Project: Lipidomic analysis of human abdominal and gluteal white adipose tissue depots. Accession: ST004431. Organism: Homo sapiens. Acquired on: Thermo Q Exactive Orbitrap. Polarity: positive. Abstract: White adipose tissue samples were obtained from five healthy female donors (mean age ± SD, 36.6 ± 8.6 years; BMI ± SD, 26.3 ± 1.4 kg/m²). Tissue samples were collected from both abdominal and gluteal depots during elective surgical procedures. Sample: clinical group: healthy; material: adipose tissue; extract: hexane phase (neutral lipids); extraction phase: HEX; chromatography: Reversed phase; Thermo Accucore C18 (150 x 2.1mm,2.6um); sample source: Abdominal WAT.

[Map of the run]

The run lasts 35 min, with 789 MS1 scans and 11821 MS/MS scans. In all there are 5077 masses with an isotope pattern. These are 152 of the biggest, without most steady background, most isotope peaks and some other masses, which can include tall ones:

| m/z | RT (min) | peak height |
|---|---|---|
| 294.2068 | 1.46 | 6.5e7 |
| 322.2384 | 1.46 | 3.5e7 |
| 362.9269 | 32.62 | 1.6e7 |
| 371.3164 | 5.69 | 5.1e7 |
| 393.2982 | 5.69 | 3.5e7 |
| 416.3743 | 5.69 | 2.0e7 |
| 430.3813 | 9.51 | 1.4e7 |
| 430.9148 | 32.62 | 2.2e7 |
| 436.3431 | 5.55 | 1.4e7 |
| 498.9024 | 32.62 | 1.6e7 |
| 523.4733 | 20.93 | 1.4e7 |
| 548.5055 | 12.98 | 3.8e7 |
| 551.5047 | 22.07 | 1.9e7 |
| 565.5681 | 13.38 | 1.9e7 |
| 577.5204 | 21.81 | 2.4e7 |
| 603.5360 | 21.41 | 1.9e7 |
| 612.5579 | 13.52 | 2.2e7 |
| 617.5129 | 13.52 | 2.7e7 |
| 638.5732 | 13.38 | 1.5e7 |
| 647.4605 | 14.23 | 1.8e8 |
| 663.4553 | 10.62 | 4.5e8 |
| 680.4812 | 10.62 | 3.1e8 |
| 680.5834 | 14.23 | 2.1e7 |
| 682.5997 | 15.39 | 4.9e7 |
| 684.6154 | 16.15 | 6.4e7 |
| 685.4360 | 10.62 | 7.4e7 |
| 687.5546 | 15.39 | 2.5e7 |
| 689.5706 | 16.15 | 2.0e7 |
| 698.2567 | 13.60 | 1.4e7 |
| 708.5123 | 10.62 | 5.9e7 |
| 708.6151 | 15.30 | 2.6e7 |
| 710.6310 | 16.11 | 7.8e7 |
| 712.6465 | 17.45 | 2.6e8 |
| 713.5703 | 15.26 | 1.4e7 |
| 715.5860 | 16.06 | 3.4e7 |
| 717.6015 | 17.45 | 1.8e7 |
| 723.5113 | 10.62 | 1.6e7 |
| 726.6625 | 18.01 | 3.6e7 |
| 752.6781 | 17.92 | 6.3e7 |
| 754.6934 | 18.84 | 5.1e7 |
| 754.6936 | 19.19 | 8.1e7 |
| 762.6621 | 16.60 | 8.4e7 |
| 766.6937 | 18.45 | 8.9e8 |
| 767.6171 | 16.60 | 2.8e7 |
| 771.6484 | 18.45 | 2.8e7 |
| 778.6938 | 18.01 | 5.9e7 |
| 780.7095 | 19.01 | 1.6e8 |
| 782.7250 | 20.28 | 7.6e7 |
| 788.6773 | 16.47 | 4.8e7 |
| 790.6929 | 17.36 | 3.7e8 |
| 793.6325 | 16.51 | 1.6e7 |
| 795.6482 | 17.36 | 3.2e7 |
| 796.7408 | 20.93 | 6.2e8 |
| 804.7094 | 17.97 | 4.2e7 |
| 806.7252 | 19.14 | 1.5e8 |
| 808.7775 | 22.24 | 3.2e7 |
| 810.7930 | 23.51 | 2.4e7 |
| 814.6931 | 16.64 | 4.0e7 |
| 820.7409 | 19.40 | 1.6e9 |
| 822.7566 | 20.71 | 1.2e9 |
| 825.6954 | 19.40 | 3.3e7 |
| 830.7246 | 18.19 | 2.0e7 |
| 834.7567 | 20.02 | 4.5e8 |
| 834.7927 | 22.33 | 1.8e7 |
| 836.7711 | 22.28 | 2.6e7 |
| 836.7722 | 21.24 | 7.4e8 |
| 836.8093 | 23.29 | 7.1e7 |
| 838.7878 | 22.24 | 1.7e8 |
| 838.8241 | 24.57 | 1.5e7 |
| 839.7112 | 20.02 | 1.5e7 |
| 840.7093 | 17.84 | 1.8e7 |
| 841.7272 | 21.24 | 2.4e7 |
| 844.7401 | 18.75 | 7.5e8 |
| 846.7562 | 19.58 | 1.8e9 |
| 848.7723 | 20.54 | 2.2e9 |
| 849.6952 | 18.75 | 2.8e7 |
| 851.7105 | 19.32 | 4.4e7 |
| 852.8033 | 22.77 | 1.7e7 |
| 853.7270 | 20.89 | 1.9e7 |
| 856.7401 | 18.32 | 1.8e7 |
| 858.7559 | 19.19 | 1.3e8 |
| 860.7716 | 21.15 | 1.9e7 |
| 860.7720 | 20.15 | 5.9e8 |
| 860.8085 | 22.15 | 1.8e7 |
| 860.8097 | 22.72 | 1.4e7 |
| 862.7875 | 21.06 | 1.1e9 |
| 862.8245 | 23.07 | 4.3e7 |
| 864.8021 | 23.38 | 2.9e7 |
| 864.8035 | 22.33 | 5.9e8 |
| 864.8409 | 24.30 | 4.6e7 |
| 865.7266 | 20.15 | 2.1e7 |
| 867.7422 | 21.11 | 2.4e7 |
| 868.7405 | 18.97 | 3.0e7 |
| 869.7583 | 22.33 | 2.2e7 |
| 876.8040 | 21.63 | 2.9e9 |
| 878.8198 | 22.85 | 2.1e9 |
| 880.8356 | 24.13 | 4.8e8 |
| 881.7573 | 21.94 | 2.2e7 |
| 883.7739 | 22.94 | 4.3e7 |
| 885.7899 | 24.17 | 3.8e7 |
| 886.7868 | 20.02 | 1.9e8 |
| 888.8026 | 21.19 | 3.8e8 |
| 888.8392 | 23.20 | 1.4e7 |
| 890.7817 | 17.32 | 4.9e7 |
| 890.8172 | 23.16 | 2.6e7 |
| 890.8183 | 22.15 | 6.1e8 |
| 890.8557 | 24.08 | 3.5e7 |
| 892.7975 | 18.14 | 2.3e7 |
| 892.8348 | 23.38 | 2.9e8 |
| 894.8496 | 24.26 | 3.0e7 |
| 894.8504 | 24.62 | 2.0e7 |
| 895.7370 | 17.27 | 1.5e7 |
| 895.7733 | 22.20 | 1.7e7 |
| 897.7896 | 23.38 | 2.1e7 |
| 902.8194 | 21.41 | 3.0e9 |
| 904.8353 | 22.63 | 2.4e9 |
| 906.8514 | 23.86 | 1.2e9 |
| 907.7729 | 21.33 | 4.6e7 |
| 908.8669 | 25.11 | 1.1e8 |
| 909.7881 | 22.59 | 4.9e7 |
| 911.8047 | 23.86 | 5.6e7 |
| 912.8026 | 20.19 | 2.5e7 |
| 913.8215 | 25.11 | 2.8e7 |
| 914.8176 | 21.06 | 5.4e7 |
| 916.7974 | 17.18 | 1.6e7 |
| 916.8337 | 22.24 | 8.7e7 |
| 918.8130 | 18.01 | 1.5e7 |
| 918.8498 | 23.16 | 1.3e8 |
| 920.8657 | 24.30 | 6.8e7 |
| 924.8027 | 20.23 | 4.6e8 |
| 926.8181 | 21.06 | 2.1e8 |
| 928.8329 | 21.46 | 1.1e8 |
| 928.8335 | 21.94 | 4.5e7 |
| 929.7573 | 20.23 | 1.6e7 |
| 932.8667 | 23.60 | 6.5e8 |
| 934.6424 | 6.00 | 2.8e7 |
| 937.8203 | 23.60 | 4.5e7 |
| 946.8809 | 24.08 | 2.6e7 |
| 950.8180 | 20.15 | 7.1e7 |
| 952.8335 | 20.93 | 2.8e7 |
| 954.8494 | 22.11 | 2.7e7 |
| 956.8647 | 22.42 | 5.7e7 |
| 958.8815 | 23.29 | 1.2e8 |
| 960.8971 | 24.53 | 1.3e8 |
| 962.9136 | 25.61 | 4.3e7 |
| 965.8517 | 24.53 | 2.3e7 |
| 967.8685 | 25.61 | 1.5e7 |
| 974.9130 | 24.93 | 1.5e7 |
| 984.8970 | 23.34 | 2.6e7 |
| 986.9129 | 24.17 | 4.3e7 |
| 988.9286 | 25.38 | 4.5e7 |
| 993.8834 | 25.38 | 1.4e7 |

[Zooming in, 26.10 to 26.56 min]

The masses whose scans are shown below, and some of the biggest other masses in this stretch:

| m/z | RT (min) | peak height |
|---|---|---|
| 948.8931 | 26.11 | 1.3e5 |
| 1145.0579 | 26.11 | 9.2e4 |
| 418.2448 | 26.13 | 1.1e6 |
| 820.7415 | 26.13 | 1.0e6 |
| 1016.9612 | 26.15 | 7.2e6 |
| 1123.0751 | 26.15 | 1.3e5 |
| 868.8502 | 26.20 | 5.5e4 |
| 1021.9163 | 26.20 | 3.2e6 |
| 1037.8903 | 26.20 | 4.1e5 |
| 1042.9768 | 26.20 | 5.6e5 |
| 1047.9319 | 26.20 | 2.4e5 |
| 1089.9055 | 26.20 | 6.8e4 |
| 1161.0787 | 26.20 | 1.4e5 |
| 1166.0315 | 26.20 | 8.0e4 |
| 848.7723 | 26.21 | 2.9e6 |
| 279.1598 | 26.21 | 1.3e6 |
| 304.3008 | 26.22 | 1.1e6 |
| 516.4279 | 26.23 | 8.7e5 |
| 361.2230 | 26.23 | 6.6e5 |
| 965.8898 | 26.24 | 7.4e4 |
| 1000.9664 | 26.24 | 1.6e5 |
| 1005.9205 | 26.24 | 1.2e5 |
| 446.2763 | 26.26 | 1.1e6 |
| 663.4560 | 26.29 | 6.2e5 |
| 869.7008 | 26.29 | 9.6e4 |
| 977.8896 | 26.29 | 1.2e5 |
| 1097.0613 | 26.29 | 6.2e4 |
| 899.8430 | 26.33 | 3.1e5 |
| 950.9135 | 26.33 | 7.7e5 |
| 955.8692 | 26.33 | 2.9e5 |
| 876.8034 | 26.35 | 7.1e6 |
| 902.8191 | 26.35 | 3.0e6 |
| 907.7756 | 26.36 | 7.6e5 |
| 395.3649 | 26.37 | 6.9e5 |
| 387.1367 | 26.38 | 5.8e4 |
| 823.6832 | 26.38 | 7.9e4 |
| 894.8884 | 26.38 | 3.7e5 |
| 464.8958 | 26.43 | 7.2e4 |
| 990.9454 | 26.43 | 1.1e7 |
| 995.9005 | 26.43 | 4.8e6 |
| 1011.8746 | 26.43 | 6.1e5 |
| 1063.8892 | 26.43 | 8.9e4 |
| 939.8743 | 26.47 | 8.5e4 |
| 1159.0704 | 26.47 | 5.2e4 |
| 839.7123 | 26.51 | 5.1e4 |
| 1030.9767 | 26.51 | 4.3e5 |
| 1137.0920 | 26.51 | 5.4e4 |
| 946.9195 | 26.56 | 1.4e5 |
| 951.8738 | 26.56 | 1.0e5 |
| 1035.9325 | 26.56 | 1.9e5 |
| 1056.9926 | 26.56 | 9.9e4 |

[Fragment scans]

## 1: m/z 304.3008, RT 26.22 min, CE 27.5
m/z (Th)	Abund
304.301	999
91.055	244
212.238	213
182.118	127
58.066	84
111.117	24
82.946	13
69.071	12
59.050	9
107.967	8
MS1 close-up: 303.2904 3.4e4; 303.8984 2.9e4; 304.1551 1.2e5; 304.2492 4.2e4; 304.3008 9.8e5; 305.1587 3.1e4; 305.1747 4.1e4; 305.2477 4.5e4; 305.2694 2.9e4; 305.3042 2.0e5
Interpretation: Benzododecinium, CCCCCCCCCCCC[N+](C)(C)Cc1ccccc1 or a close isomer (C21H38N, [M]+). Confidence 0.99. Likely class: Benzene and substituted derivatives.
Peaks: m/z 304.301 precursor | m/z 212.238 C14H30N+ | m/z 111.117 C8H15+ | m/z 91.055 C7H7+ | m/z 69.071 C5H9+ | m/z 58.066 C3H8N+

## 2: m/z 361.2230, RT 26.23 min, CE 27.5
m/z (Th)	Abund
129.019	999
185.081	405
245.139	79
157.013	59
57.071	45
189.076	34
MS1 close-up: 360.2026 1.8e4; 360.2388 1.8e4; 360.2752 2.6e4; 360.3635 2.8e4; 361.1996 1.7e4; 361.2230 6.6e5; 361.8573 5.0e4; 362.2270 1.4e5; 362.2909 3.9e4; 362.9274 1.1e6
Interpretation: [M+H]+, C18H32O7, CCCCOC(=O)CC(O)(CC(=O)OCCCC)C(=O)OCCCC, Tributyl citrate [level 2]. (Organic acids and derivatives / Carboxylic acids and derivatives).
Peaks: m/z 185.081 C9H13O4+ | m/z 157.013 C6H5O5+ | m/z 129.019 C5H5O4+ | m/z 57.071 C4H9+ from *CCCC

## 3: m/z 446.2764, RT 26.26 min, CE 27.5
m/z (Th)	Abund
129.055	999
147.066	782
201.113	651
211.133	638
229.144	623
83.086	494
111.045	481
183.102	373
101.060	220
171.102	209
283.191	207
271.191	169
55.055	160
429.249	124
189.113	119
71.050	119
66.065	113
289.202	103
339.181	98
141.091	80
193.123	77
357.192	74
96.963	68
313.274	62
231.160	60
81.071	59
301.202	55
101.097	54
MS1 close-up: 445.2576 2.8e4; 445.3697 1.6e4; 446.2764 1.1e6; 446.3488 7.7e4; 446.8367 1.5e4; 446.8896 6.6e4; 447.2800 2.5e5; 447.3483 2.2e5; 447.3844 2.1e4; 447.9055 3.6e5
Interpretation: Likely formula C22H36O8 ([M+NH4]+, ion C22H40NO8+). Confidence 0.92.
Peaks: m/z 429.249 C22H37O8+ | m/z 357.192 C18H29O7+ | m/z 301.202 C16H29O5+ | m/z 289.202 C15H29O5+ | m/z 283.191 C16H27O4+ | m/z 271.191 C15H27O4+ | m/z 231.160 C12H23O4+ | m/z 229.144 C12H21O4+ | m/z 211.133 C12H19O3+ | m/z 201.113 C10H17O4+ | m/z 193.123 C12H17O2+ | m/z 189.113 C9H17O4+ | m/z 183.102 C10H15O3+ | m/z 171.102 C9H15O3+ | m/z 147.066 C6H11O4+ | m/z 141.091 C8H13O2+ | m/z 129.055 C6H9O3+ | m/z 111.045 C6H7O2+ | m/z 101.097 C6H13O+ | m/z 101.060 C5H9O2+ | m/z 83.086 C6H11+ | m/z 81.071 C6H9+ | m/z 71.050 C4H7O+ | m/z 55.055 C4H7+
Possible structures for C22H36O8 [M+NH4]+ (probability): O=C1CCCCC(=O)OCCCCOC(=O)CCCCC(=O)OCCCCCCO1 (in silico) 0.09 | CC1(C)COC(=O)CCCCC(=O)OCC(C)(C)COC(=O)CCCCC(=O)OC1 0.04 | O=C1CCCCCCC(=O)OCCCCOC(=O)CCCCC(=O)OCCCCO1 (in silico) 0.03 | none of these 0.84

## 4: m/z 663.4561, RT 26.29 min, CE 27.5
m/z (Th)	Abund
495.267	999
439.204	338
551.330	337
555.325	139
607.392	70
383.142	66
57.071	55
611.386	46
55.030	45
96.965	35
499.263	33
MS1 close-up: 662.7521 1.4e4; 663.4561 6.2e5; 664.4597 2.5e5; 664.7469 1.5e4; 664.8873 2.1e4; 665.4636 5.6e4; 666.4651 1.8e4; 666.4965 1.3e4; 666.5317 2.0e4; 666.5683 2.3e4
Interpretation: Level 2: Tris(2,4-di-tert-butylphenyl)phosphate | C42H63O4P | [M+H]+ | CC(C)(C)c1ccc(OP(=O)(Oc2ccc(C(C)(C)C)cc2C(C)(C)C)Oc2ccc(C(C)(C)C)cc2C(C)(C)C)c(C(C)(C)C)c1. Compound class: Organic phosphoric acids and derivatives.
Peaks: m/z 551.330 C34H48O4P+ | m/z 495.267 C30H40O4P+ | m/z 439.204 C26H32O4P+ | m/z 383.142 C22H24O4P+

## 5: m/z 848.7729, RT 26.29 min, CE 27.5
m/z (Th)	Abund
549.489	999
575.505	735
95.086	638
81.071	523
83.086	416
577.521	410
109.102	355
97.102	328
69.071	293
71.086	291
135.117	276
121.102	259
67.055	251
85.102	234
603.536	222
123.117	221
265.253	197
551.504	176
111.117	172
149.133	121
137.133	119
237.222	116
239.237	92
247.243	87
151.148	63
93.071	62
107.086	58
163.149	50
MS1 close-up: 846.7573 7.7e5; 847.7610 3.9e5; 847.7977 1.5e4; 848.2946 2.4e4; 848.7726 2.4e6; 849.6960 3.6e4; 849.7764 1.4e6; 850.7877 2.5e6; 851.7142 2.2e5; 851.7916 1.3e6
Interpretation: Level 3: TG 50:2 | C53H98O6 | [M+NH4]+.
Peaks: m/z 603.536 C39H71O4+ | m/z 577.521 C37H69O4+ | m/z 575.505 C37H67O4+ | m/z 549.489 C35H65O4+ | m/z 265.253 C18H33O+ | m/z 247.243 C18H31+ | m/z 239.237 C16H31O+ | m/z 237.222 C16H29O+ | m/z 163.149 C12H19+ | m/z 151.148 C11H19+ | m/z 111.117 C8H15+ | m/z 109.102 C8H13+ | m/z 107.086 C8H11+ | m/z 97.102 C7H13+ | m/z 95.086 C7H11+ | m/z 93.071 C7H9+ | m/z 85.102 C6H13+ | m/z 83.086 C6H11+ | m/z 81.071 C6H9+ | m/z 71.086 C5H11+ | m/z 69.071 C5H9+ | m/z 67.055 C5H7+

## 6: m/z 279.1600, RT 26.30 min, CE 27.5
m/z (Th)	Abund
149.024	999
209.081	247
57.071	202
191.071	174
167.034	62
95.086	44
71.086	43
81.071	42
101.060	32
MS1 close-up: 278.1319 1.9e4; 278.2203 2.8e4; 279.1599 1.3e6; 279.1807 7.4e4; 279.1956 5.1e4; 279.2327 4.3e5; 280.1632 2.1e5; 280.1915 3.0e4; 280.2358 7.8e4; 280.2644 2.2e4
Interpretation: Likely formula C16H22O4 ([M+H]+, ion C16H23O4+). Confidence 0.97. Likely class: Benzene and substituted derivatives.
Peaks: m/z 209.081 C11H13O4+ | m/z 191.071 C11H11O3+ | m/z 167.034 C8H7O4+ | m/z 149.024 C8H5O3+ | m/z 95.086 C7H11+ | m/z 81.071 C6H9+ | m/z 71.086 C5H11+ | m/z 57.071 C4H9+
Possible structures for C16H22O4 [M+H]+ (probability): 2-O-pentan-2-yl 1-O-propyl benzene-1,2-dicarboxylate, CCCOC(=O)c1ccccc1C(=O)OC(C)CCC 0.06 | Dibutyl phthalate, CCCCOC(=O)c1ccccc1C(=O)OCCCC 0.04 | Diisobutyl phthalate, CC(C)COC(=O)c1ccccc1C(=O)OCC(C)C 0.03 | none of these 0.87

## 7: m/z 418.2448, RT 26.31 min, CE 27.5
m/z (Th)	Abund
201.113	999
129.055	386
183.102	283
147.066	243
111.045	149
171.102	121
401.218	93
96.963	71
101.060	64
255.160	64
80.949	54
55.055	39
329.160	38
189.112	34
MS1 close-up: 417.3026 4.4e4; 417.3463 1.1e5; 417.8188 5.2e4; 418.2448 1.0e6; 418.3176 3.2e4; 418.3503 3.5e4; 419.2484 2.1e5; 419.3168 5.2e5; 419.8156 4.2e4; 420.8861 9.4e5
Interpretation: The ion is C20H36NO8+. Confidence 1.00.
Peaks: m/z 401.218 C20H33O8+ | m/z 255.160 C14H23O4+ | m/z 201.113 C10H17O4+ | m/z 183.102 C10H15O3+ | m/z 171.102 C9H15O3+ | m/z 147.066 C6H11O4+ | m/z 129.055 C6H9O3+ | m/z 111.045 C6H7O2+ | m/z 101.060 C5H9O2+

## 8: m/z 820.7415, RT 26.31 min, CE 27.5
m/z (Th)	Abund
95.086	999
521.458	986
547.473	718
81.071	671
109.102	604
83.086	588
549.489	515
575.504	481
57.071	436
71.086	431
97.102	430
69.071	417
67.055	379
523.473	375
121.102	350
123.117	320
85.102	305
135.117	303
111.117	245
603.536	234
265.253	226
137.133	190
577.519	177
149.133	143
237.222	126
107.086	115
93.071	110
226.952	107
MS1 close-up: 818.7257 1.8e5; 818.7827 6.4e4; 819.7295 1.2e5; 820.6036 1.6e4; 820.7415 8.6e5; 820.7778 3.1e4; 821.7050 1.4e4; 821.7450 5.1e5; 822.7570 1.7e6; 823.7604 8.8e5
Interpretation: Lipid: TG 48:2 (C51H94O6, [M+NH4]+). Only the total of carbons and double bonds is known.
Peaks: m/z 549.489 C35H65O4+ | m/z 547.473 C35H63O4+ | m/z 523.473 C33H63O4+ | m/z 521.458 C33H61O4+ | m/z 265.253 C18H33O+ | m/z 237.222 C16H29O+ | m/z 111.117 C8H15+ | m/z 109.102 C8H13+ | m/z 107.086 C8H11+ | m/z 97.102 C7H13+ | m/z 95.086 C7H11+ | m/z 93.071 C7H9+ | m/z 85.102 C6H13+ | m/z 83.086 C6H11+ | m/z 81.071 C6H9+ | m/z 71.086 C5H11+ | m/z 69.071 C5H9+ | m/z 67.055 C5H7+ | m/z 57.071 C4H9+

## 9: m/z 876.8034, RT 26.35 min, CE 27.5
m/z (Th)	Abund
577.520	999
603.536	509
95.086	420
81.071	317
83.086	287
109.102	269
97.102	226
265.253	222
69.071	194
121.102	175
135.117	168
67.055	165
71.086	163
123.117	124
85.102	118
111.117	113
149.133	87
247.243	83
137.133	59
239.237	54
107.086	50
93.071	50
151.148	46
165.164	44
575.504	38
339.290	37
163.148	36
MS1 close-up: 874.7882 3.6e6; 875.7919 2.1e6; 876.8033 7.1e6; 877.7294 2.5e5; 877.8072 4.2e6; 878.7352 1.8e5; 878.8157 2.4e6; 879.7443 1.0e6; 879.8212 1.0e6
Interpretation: triacylglycerol; TG 52:2; C55H102O6; [M+NH4]+.
Peaks: m/z 603.536 C39H71O4+ | m/z 577.520 C37H69O4+ | m/z 265.253 C18H33O+ | m/z 247.243 C18H31+ | m/z 239.237 C16H31O+ | m/z 165.164 C12H21+ | m/z 151.148 C11H19+ | m/z 111.117 C8H15+ | m/z 109.102 C8H13+ | m/z 107.086 C8H11+ | m/z 97.102 C7H13+ | m/z 95.086 C7H11+ | m/z 93.071 C7H9+ | m/z 85.102 C6H13+ | m/z 83.086 C6H11+ | m/z 81.071 C6H9+ | m/z 71.086 C5H11+ | m/z 69.071 C5H9+ | m/z 67.055 C5H7+

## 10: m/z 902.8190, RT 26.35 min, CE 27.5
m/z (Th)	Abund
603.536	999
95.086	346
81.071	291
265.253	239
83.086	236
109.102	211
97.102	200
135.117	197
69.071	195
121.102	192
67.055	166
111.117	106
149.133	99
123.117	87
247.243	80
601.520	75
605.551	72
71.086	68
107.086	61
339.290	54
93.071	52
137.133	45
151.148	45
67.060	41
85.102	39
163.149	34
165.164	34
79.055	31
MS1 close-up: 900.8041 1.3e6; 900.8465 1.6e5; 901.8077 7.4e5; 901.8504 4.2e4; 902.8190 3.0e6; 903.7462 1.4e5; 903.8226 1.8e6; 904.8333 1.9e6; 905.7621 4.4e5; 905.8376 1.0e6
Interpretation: Lipid: TG 54:3 (C57H104O6, [M+NH4]+).
Peaks: m/z 603.536 C39H71O4+ | m/z 601.520 C39H69O4+ | m/z 339.290 C21H39O3+ | m/z 265.253 C18H33O+ | m/z 247.243 C18H31+ | m/z 151.148 C11H19+ | m/z 111.117 C8H15+ | m/z 109.102 C8H13+ | m/z 107.086 C8H11+ | m/z 97.102 C7H13+ | m/z 95.086 C7H11+ | m/z 93.071 C7H9+ | m/z 83.086 C6H11+ | m/z 81.071 C6H9+ | m/z 71.086 C5H11+ | m/z 69.071 C5H9+ | m/z 67.055 C5H7+

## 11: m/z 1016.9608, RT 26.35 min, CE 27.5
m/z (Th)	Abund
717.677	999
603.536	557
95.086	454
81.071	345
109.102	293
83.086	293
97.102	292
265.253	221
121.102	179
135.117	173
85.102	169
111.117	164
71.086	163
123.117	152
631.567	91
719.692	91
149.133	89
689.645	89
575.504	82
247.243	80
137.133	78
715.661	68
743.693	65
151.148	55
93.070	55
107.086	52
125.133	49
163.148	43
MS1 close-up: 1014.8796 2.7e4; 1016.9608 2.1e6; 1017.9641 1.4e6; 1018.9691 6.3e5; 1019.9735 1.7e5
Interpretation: Level 3: TG 62:2 | C65H122O6 | [M+NH4]+.
Peaks: m/z 743.693 C49H91O4+ | m/z 631.567 C41H75O4+ | m/z 603.536 C39H71O4+ | m/z 265.253 C18H33O+ | m/z 247.243 C18H31+ | m/z 163.148 C12H19+ | m/z 151.148 C11H19+ | m/z 125.133 C9H17+ | m/z 111.117 C8H15+ | m/z 109.102 C8H13+ | m/z 107.086 C8H11+ | m/z 97.102 C7H13+ | m/z 95.086 C7H11+ | m/z 93.070 C7H9+ | m/z 85.102 C6H13+ | m/z 83.086 C6H11+ | m/z 81.071 C6H9+ | m/z 71.086 C5H11+

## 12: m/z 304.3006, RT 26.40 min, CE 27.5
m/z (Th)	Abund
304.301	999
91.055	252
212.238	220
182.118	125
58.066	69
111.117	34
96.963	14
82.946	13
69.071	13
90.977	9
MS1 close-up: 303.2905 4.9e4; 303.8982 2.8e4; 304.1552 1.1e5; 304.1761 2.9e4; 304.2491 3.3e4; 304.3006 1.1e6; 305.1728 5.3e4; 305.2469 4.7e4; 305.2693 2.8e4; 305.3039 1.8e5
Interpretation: Benzododecinium, CCCCCCCCCCCC[N+](C)(C)Cc1ccccc1 or a close isomer (C21H38N, [M]+). Confidence 0.99. Likely class: Benzene and substituted derivatives.
Peaks: m/z 304.301 precursor | m/z 212.238 C14H30N+ | m/z 111.117 C8H15+ | m/z 91.055 C7H7+ | m/z 69.071 C5H9+ | m/z 58.066 C3H8N+

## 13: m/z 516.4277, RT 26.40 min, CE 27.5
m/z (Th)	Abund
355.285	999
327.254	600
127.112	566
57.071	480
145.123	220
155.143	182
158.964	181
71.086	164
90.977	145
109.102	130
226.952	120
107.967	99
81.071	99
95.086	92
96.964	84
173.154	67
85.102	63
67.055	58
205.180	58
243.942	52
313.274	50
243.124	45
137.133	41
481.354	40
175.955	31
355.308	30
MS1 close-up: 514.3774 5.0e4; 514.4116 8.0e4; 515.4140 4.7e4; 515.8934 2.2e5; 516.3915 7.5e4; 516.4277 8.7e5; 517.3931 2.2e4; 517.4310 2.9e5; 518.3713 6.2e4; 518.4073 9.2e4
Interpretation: Likely formula C29H54O6 ([M+NH4]+, ion C29H58NO6+). Confidence 0.98. Likely class: Glycerolipids.
Peaks: m/z 355.285 C21H39O4+ | m/z 327.254 C19H35O4+ | m/z 313.274 C19H37O3+ | m/z 243.124 C12H19O5+ | m/z 205.180 C11H25O3+ | m/z 173.154 C10H21O2+ | m/z 155.143 C10H19O+ | m/z 145.123 C8H17O2+ | m/z 127.112 C8H15O+ | m/z 109.102 C8H13+ | m/z 95.086 C7H11+ | m/z 85.102 C6H13+ | m/z 81.071 C6H9+ | m/z 71.086 C5H11+ | m/z 67.055 C5H7+ | m/z 57.071 C4H9+

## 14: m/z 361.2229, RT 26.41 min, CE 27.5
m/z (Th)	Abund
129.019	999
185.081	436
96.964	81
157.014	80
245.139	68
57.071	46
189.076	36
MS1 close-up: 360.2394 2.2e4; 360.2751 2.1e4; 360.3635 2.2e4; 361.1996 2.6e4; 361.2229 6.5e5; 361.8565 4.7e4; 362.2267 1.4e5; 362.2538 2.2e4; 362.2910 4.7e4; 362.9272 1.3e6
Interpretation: Tributyl citrate, C18H32O7, [M+H]+, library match (level 2). SMILES CCCCOC(=O)CC(O)(CC(=O)OCCCC)C(=O)OCCCC. Belongs to Organic acids and derivatives / Carboxylic acids and derivatives.
Peaks: m/z 185.081 C9H13O4+ | m/z 157.014 C6H5O5+ | m/z 129.019 C5H5O4+ | m/z 57.071 C4H9+ from *CCCC

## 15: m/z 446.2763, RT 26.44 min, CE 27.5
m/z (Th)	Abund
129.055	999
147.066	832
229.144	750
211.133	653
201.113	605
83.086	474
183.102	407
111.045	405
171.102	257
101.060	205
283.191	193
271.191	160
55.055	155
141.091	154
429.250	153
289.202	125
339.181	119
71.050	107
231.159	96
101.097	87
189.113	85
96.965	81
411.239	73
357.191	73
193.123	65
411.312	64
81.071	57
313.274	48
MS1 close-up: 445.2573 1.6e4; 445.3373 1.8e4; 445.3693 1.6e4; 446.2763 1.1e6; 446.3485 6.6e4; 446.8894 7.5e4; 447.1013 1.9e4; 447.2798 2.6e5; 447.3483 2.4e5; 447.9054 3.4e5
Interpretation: Likely formula C22H36O8 ([M+NH4]+, ion C22H40NO8+). Confidence 0.92.
Peaks: m/z 429.250 C22H37O8+ | m/z 411.239 C22H35O7+ | m/z 313.274 C19H37O3+ | m/z 289.202 C15H29O5+ | m/z 283.191 C16H27O4+ | m/z 271.191 C15H27O4+ | m/z 231.159 C12H23O4+ | m/z 229.144 C12H21O4+ | m/z 211.133 C12H19O3+ | m/z 201.113 C10H17O4+ | m/z 193.123 C12H17O2+ | m/z 189.113 C9H17O4+ | m/z 183.102 C10H15O3+ | m/z 171.102 C9H15O3+ | m/z 147.066 C6H11O4+ | m/z 141.091 C8H13O2+ | m/z 129.055 C6H9O3+ | m/z 111.045 C6H7O2+ | m/z 101.097 C6H13O+ | m/z 101.060 C5H9O2+ | m/z 83.086 C6H11+ | m/z 81.071 C6H9+ | m/z 71.050 C4H7O+ | m/z 55.055 C4H7+
Possible structures for C22H36O8 [M+NH4]+ (probability): O=C1CCCCC(=O)OCCCCOC(=O)CCCCC(=O)OCCCCCCO1 (in silico) 0.09 | CC1(C)COC(=O)CCCCC(=O)OCC(C)(C)COC(=O)CCCCC(=O)OC1 0.04 | O=C1CCCCCCC(=O)OCCCCOC(=O)CCCCC(=O)OCCCCO1 (in silico) 0.03 | none of these 0.84

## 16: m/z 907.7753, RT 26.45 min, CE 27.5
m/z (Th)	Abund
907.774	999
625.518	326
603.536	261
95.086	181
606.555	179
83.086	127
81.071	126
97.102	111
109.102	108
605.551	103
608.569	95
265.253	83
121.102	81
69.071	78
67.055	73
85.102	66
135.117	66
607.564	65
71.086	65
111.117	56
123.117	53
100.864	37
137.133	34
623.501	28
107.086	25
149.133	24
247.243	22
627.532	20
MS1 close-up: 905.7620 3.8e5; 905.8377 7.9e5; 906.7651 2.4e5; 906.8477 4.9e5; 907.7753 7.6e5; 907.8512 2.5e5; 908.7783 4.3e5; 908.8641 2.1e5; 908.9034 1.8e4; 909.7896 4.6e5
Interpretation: Tentative composition C57H104NaO6+.
Peaks: m/z 907.774 precursor | m/z 625.518 C39H70NaO4+ | m/z 605.551 C37H74NaO4+ | m/z 603.536 C37H72NaO4+ | m/z 265.253 C18H33O+ | m/z 247.243 C18H31+ | m/z 111.117 C8H15+ | m/z 109.102 C8H13+ | m/z 107.086 C8H11+ | m/z 97.102 C7H13+ | m/z 95.086 C7H11+ | m/z 85.102 C6H13+ | m/z 83.086 C6H11+ | m/z 81.071 C6H9+ | m/z 71.086 C5H11+ | m/z 69.071 C5H9+ | m/z 67.055 C5H7+

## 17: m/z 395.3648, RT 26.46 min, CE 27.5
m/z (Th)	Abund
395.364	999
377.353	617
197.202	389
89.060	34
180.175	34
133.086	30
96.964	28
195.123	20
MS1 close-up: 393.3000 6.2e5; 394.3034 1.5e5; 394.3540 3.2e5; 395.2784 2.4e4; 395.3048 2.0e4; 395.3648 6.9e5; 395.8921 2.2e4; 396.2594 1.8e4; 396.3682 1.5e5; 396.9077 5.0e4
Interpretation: Tentative composition C24H47N2O2+. Confidence 0.78.
Peaks: m/z 395.364 precursor | m/z 377.353 C24H45N2O+ | m/z 197.202 C12H25N2+ | m/z 180.175 C12H22N+

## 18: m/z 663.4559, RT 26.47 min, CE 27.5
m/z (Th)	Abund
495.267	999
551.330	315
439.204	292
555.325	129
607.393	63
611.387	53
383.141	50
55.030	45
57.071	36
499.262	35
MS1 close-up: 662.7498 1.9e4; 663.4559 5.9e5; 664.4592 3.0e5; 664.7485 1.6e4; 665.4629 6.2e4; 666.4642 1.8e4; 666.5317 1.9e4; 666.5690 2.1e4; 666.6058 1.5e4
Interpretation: [M+H]+, C42H63O4P, CC(C)(C)c1ccc(OP(=O)(Oc2ccc(C(C)(C)C)cc2C(C)(C)C)Oc2ccc(C(C)(C)C)cc2C(C)(C)C)c(C(C)(C)C)c1, Tris(2,4-di-tert-butylphenyl)phosphate [level 2]. Class: Organic phosphoric acids and derivatives.
Peaks: m/z 607.393 C38H56O4P+ | m/z 551.330 C34H48O4P+ | m/z 495.267 C30H40O4P+ | m/z 439.204 C26H32O4P+

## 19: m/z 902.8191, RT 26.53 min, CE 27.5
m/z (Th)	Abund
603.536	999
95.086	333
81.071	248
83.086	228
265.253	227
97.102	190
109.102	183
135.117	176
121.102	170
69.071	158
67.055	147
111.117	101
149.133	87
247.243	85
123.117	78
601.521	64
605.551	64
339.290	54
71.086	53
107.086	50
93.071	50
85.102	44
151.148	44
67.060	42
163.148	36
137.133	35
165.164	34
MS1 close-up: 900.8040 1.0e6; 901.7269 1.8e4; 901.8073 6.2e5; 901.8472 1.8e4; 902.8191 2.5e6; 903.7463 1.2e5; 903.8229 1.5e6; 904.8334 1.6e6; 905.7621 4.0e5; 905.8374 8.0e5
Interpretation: [M+NH4]+ of TG 54:3, C57H104O6 (rule-based lipid annotation). Only the total of carbons and double bonds is known.
Peaks: m/z 603.536 C39H71O4+ | m/z 601.521 C39H69O4+ | m/z 339.290 C21H39O3+ | m/z 265.253 C18H33O+ | m/z 247.243 C18H31+ | m/z 151.148 C11H19+ | m/z 111.117 C8H15+ | m/z 109.102 C8H13+ | m/z 107.086 C8H11+ | m/z 97.102 C7H13+ | m/z 95.086 C7H11+ | m/z 93.071 C7H9+ | m/z 85.102 C6H13+ | m/z 83.086 C6H11+ | m/z 81.071 C6H9+ | m/z 71.086 C5H11+ | m/z 69.071 C5H9+ | m/z 67.055 C5H7+

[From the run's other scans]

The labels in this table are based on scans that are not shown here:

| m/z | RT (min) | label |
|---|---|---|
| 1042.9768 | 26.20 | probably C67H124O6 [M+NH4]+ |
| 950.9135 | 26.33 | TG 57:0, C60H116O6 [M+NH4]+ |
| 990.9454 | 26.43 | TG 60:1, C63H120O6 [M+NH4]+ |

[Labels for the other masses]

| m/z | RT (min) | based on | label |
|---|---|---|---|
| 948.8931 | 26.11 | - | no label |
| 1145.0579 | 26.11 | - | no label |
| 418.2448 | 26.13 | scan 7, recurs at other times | C20H36NO8+ (perhaps background, or a peak's tail) |
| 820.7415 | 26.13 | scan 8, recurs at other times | TG 48:2, C51H94O6 [M+NH4]+ (perhaps background, or a peak's tail) |
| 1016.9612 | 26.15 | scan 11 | TG 62:2, C65H122O6 [M+NH4]+ |
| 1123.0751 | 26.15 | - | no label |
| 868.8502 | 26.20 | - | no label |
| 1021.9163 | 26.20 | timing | probably [M+Na]+ of the molecule that gives 1016.9612 (TG 62:2) |
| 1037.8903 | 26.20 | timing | probably [M+K]+ of the molecule that gives 1016.9612 (TG 62:2) |
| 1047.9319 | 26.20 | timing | probably [M+Na]+ of the molecule that gives 1042.9768 (C67H124O6) |
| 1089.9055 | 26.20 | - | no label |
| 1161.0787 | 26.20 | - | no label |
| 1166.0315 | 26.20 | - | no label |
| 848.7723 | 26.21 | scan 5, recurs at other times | TG 50:2, C53H98O6 [M+NH4]+ (perhaps background, or a peak's tail) |
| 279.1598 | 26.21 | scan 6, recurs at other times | probably C16H22O4 [M+H]+ (perhaps background, or a peak's tail) |
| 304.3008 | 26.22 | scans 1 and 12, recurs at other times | Benzododecinium or an isomer, C21H38N [M]+, usually a lab contaminant (perhaps background, or a peak's tail) |
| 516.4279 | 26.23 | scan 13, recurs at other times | probably C29H54O6 [M+NH4]+ (perhaps background, or a peak's tail) |
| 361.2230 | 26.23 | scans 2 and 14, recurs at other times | putatively Tributyl citrate, C18H32O7 [M+H]+, usually a lab contaminant (perhaps background, or a peak's tail) |
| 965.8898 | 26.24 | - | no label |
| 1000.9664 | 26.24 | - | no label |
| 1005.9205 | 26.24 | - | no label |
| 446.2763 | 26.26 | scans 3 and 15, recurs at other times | probably C22H36O8 [M+NH4]+ (perhaps background, or a peak's tail) |
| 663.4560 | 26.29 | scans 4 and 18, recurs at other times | putatively Tris(2,4-di-tert-butylphenyl)phosphate, C42H63O4P [M+H]+, usually a lab contaminant (perhaps background, or a peak's tail) |
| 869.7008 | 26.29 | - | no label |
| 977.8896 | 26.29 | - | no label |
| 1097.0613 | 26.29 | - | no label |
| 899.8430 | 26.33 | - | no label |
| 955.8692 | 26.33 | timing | probably [M+Na]+ of the molecule that gives 950.9135 (TG 57:0) |
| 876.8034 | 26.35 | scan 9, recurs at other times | TG 52:2, C55H102O6 [M+NH4]+ (perhaps background, or a peak's tail) |
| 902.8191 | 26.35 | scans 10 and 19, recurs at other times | TG 54:3, C57H104O6 [M+NH4]+ (perhaps background, or a peak's tail) |
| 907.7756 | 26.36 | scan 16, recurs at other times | tentatively C57H104NaO6+ (perhaps background, or a peak's tail) |
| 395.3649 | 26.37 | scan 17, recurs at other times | tentatively C24H47N2O2+ (perhaps background, or a peak's tail) |
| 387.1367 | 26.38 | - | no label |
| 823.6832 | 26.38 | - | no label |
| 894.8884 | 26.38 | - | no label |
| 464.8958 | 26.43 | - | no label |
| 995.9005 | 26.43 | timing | probably [M+Na]+ of the molecule that gives 990.9454 (TG 60:1) |
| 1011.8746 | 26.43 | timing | probably [M+K]+ of the molecule that gives 990.9454 (TG 60:1) |
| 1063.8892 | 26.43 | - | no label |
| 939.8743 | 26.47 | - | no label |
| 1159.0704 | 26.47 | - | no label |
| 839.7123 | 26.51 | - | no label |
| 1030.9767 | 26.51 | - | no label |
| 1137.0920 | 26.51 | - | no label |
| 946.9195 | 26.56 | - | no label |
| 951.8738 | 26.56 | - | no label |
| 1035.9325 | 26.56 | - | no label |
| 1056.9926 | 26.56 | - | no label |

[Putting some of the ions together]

- At 26.15 min, 3 masses probably come from one molecule, TG 62:2 (C65H122O6): 1016.9612 [M+NH4]+, 1021.9163 [M+Na]+ and 1037.8903 [M+K]+.
- At 26.20 min, 2 masses probably come from one molecule, C67H124O6: 1042.9768 [M+NH4]+ and 1047.9319 [M+Na]+.
- At 26.33 min, 2 masses probably come from one molecule, TG 57:0 (C60H116O6): 950.9135 [M+NH4]+ and 955.8692 [M+Na]+.
- At 26.43 min, 3 masses probably come from one molecule, TG 60:1 (C63H120O6): 990.9454 [M+NH4]+, 995.9005 [M+Na]+ and 1011.8746 [M+K]+.